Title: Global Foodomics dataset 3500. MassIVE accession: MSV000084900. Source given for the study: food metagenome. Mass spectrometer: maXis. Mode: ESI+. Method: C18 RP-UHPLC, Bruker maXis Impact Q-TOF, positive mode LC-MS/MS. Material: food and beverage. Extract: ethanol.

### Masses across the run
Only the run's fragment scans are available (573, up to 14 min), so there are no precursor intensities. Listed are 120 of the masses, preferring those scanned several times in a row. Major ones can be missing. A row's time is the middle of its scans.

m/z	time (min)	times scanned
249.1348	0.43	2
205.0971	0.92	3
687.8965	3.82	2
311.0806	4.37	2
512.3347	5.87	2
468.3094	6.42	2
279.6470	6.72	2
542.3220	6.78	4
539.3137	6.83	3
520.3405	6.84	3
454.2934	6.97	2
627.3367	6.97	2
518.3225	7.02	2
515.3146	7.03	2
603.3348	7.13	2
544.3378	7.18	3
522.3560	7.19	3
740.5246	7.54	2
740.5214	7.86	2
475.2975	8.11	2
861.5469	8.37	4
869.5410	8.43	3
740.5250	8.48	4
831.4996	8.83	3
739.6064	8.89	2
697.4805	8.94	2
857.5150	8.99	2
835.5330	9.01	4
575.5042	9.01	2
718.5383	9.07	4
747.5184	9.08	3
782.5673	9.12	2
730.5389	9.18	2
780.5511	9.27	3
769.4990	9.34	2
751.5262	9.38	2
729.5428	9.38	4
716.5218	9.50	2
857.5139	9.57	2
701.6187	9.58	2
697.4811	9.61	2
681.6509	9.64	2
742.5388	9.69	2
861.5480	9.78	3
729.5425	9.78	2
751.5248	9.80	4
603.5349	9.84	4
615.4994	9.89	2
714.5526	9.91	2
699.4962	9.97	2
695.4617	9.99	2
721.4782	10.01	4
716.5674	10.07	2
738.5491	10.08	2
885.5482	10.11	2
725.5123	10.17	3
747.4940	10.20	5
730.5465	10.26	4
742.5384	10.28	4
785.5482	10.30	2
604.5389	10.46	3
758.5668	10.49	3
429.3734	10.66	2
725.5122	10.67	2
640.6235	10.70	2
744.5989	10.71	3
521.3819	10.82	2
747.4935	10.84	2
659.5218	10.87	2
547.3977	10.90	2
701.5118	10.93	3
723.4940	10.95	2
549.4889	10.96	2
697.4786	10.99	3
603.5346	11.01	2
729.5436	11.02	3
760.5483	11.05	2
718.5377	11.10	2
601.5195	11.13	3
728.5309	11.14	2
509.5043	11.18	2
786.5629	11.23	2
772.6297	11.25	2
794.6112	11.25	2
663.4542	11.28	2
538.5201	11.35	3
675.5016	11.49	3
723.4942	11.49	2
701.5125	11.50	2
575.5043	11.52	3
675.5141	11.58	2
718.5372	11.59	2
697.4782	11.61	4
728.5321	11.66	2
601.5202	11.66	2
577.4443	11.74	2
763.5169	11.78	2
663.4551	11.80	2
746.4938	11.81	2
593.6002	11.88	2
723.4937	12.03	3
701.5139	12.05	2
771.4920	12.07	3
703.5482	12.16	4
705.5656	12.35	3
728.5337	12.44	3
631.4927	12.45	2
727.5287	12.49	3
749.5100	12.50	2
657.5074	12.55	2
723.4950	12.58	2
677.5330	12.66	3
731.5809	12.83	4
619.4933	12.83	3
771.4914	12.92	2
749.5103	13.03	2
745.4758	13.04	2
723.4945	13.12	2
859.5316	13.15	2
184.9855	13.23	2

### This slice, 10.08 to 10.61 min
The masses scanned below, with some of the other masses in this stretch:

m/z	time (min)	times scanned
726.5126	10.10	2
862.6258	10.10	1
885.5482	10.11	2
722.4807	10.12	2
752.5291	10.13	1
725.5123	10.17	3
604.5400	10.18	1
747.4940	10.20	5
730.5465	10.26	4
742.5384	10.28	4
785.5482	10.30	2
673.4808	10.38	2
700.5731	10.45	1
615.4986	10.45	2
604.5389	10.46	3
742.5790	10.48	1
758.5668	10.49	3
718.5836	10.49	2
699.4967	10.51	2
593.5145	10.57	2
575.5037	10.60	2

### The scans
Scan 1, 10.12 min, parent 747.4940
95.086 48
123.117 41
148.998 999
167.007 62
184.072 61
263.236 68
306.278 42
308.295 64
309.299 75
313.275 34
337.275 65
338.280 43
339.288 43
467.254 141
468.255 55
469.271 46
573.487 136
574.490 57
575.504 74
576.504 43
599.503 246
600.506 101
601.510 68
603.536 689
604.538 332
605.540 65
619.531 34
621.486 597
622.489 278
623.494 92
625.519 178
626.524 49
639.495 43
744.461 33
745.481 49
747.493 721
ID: Ion C41H73NaO8P+, likely [M+Na]+ of C41H73O8P; structure open. Estimated probability 0.96. Class: Glycerophospholipids.
Peak formulas, by exact mass:
  95.086 C7H11+
  123.117 C9H15+
  148.998 C2H7NaO4P+
  167.007 C2H9NaO5P+
  263.236 C16H32NaO+
  337.275 C21H37O3+
  339.288 C19H40NaO3+
  467.254 C23H41NaO6P+
  469.271 C23H43NaO6P+
  625.519 C39H70NaO4+
  747.493 C41H73NaO8P+ (precursor)

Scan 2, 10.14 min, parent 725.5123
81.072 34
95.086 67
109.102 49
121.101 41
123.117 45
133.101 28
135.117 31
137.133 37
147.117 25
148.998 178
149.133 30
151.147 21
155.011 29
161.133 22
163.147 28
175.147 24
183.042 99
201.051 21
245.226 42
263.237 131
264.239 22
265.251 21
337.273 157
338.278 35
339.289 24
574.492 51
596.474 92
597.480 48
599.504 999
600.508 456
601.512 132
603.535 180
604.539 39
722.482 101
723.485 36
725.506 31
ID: Elutes with scan 1, and together they fit one molecule, C41H73O8P, as [M+Na]+ there and [M+H]+ here. That would make the ion C41H74O8P+.
Peak formulas, by exact mass:
  95.086 C7H11+
  109.102 C8H13+
  121.101 C9H13+
  123.117 C9H15+
  183.042 C5H12O5P+
  263.237 C18H31O+
  337.273 C21H37O3+
  599.504 C39H67O4+
  603.535 C39H71O4+
  725.506 C41H74O8P+ (precursor)

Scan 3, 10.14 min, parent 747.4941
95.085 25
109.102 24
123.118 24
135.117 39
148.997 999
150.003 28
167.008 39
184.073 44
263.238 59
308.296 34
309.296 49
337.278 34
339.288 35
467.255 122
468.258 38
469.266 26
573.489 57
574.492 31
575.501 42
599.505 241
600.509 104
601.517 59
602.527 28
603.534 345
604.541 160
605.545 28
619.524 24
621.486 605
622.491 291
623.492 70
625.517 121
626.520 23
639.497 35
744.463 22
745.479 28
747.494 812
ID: Ion C41H73NaO8P+, likely [M+Na]+ of C41H73O8P; structure open. Estimated probability 0.97. Class: Glycerophospholipids.
Peak formulas, by exact mass:
  148.997 C2H7NaO4P+
  263.238 C18H31O+
  467.255 C23H41NaO6P+
  573.489 C37H65O4+
  575.501 C35H68NaO4+
  599.505 C39H67O4+
  601.517 C37H70NaO4+
  625.517 C39H70NaO4+
  747.494 C41H73NaO8P+ (precursor)

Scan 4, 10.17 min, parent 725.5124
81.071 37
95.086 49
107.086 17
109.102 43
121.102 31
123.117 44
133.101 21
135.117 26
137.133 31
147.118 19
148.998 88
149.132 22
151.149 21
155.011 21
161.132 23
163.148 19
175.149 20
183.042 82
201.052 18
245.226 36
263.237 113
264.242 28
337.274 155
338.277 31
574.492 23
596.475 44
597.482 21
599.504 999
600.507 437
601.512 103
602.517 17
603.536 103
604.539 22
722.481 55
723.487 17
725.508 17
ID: Comes out with scan 1, and together they fit one molecule, C41H73O8P, as [M+Na]+ there and [M+H]+ here. So this ion is probably C41H74O8P+.
Peak formulas, by exact mass:
  95.086 C7H11+
  109.102 C8H13+
  123.117 C9H15+
  183.042 C5H12O5P+
  263.237 C18H31O+
  337.274 C21H37O3+
  599.504 C39H67O4+
  603.536 C39H71O4+
  725.508 C41H74O8P+ (precursor)

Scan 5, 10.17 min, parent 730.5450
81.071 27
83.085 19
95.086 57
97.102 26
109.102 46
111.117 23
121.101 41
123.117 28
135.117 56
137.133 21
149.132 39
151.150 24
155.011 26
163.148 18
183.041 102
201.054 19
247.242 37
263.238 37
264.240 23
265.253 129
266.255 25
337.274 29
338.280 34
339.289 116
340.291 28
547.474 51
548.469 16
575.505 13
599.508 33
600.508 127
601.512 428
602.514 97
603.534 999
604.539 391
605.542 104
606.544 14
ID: Small ions: 135.117 C10H15+, 95.086 C7H11+.

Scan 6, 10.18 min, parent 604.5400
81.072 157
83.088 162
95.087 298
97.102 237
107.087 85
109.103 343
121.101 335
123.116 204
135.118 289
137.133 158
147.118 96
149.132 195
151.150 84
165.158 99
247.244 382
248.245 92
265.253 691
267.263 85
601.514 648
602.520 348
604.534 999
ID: Small ions: 137.133 C10H17+, 121.101 C9H13+.

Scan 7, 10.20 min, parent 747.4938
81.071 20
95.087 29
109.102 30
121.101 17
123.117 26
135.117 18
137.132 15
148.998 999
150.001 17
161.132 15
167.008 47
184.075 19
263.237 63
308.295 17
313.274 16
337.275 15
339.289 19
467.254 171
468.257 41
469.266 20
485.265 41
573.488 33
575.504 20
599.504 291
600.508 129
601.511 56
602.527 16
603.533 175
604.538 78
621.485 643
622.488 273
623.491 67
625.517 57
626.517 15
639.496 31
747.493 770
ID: Ion C41H73NaO8P+, likely [M+Na]+ of C41H73O8P; structure open. Estimated probability 0.97. Class: Glycerophospholipids.
Peak formulas, by exact mass:
  148.998 C2H7NaO4P+
  167.008 C2H9NaO5P+
  263.237 C18H31O+
  467.254 C23H41NaO6P+
  485.265 C23H43NaO7P+
  625.517 C39H70NaO4+
  747.493 C41H73NaO8P+ (precursor)

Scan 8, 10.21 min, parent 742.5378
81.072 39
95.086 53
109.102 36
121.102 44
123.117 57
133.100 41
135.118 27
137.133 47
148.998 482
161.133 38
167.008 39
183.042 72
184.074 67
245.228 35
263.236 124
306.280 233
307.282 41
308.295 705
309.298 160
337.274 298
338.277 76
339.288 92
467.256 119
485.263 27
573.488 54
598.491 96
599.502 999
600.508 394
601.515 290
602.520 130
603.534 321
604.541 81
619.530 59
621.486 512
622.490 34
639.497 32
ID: Tentative composition C41H77NO8P+.

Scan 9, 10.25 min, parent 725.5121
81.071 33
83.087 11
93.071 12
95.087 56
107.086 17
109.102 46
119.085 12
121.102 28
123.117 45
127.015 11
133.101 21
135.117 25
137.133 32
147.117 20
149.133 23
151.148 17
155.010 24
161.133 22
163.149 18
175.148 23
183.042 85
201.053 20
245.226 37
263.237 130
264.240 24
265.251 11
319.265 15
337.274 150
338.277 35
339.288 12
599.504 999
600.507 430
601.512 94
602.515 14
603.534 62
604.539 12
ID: Comes out with scan 1, and together they fit one molecule, C41H73O8P, as [M+Na]+ there and [M+H]+ here. The ion is then C41H74O8P+.
Peak formulas, by exact mass:
  95.087 C7H11+
  109.102 C8H13+
  123.117 C9H15+
  183.042 C5H12O5P+
  263.237 C18H31O+
  337.274 C21H37O3+
  599.504 C39H67O4+
  603.534 C39H71O4+

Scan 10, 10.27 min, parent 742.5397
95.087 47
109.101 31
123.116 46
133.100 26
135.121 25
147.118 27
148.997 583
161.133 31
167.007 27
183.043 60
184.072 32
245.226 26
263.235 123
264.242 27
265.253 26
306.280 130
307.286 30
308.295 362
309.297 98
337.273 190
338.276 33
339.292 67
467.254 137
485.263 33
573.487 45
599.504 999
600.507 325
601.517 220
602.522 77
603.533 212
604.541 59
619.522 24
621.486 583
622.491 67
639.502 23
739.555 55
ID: Ion C41H77NO8P+, likely [M+H]+ of C41H76NO8P; structure open. Estimated probability 0.85. Class: Glycerophospholipids.
Peak formulas, by exact mass:
  183.043 C5H12O5P+
  306.280 C20H36NO+
  308.295 C20H38NO+
  337.273 C21H37O3+
  573.487 C37H65O4+
  599.504 C39H67O4+
  621.486 C34H70O7P+

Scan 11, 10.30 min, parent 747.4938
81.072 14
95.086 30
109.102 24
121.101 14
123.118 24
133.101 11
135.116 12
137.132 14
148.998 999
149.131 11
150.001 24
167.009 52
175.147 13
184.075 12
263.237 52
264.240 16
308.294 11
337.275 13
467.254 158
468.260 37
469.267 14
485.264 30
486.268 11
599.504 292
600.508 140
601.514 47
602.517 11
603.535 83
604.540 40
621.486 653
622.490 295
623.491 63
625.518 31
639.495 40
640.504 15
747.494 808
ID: Tentatively CCCCCC=CCC=CCCCCCCCC(=O)OCC(COP(=O)(O)OCC)OC(=O)CCCCCCCC=CCC=CCCCCC or a related isomer (C41H73O8P, [M+Na]+). Estimated probability 0.52. Class: Glycerophospholipids.
Peak formulas, by exact mass:
  148.998 C2H7NaO4P+
  167.009 C2H9NaO5P+
  263.237 C18H31O+
  467.254 C23H41NaO6P+
  747.494 C41H73NaO8P+ (precursor)

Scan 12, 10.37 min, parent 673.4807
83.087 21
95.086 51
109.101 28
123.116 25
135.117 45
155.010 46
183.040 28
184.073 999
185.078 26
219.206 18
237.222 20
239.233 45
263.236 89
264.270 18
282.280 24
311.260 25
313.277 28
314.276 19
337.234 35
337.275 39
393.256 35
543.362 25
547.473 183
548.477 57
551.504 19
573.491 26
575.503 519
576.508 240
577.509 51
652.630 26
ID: Mass differences fit H3PO4 to 575.503. Small ions: 95.086 C7H11+.

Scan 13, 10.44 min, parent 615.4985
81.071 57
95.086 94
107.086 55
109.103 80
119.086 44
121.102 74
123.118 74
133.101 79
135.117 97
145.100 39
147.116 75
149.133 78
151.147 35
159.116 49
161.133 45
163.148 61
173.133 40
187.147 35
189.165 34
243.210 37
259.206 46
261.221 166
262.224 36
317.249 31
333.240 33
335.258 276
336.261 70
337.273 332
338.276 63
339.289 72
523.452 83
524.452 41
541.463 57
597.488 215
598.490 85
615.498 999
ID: The ion is C39H67O5+. Estimated probability 1.00. Class: Glycerolipids.
Peak formulas, by exact mass:
  95.086 C7H11+
  107.086 C8H11+
  119.086 C9H11+
  121.102 C9H13+
  123.118 C9H15+
  133.101 C10H13+
  135.117 C10H15+
  149.133 C11H17+
  159.116 C12H15+
  161.133 C12H17+
  163.148 C12H19+
  173.133 C13H17+
  189.165 C14H21+
  243.210 C18H27+
  259.206 C18H27O+
  261.221 C18H29O+
  317.249 C21H33O2+
  335.258 C21H35O3+
  339.289 C21H39O3+
  523.452 C36H59O2+ (C3H8O3 lost)
  541.463 C36H61O3+ (C3H6O2 lost)
  597.488 C39H65O4+ (H2O lost)
  615.498 C39H67O5+ (precursor)

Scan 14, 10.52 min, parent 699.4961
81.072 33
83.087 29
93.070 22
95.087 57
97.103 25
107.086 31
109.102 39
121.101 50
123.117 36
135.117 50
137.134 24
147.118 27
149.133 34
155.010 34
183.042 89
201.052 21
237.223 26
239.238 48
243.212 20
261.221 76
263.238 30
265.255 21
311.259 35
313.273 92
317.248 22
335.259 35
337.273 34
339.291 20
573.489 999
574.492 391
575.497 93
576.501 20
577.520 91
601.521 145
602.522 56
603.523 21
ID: Ion C39H72O8P+, likely [M+H]+ of C39H71O8P; structure open. Estimated probability 0.94. Class: Glycerophospholipids.
Peak formulas, by exact mass:
  95.087 C7H11+
  121.101 C9H13+
  135.117 C10H15+
  183.042 C5H12O5P+
  239.238 C16H31O+
  573.489 C37H65O4+
  577.520 C37H69O4+
  601.521 C39H69O4+ (H3PO4 lost)

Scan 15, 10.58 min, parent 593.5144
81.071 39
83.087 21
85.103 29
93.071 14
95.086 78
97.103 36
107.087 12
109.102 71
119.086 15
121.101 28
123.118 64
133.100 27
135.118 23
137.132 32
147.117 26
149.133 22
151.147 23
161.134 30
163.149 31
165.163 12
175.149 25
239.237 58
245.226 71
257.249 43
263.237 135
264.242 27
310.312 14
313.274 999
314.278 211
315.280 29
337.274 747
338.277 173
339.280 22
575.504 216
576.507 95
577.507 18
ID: Tentative composition C37H69O5+.
Peak formulas, by exact mass:
  95.086 C7H11+
  109.102 C8H13+
  123.118 C9H15+
  239.237 C16H31O+
  245.226 C18H29+
  257.249 C16H33O2+
  263.237 C18H31O+
  313.274 C19H37O3+
  337.274 C21H37O3+
  575.504 C37H67O4+ (H2O lost)

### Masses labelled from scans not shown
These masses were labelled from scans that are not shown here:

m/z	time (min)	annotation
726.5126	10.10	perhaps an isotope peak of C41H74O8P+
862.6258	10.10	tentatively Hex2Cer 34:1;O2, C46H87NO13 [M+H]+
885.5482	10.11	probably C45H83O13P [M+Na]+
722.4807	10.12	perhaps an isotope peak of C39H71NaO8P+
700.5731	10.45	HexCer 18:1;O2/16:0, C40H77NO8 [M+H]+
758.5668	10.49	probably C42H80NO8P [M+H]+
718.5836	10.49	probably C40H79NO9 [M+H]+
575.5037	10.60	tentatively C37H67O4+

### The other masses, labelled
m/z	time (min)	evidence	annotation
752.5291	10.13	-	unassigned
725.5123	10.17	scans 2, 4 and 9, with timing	probably [M+H]+ of the molecule that gives 747.4940 (C41H73O8P)
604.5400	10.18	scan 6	unassigned
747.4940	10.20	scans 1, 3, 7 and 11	tentatively CCCCCC=CCC=CCCCCCCCC(=O)OCC(COP(=O)(O)OCC)OC(=O)CCCCCCCC=CCC=CCCCCC or an isomer, C41H73O8P [M+Na]+
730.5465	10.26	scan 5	unassigned
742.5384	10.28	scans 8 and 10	probably C41H76NO8P [M+H]+
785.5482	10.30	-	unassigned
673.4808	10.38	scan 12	unassigned
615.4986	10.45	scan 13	C39H67O5+
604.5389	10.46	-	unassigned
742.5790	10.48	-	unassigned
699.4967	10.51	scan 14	probably C39H71O8P [M+H]+
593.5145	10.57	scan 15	tentatively C37H69O5+

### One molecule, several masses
- At 10.20 min, 2 masses probably come from one molecule, tentatively CCCCCC=CCC=CCCCCCCCC(=O)OCC(COP(=O)(O)OCC)OC(=O)CCCCCCCC=CCC=CCCCCC or an isomer (C41H73O8P): 747.4940 [M+Na]+ and 725.5123 [M+H]+.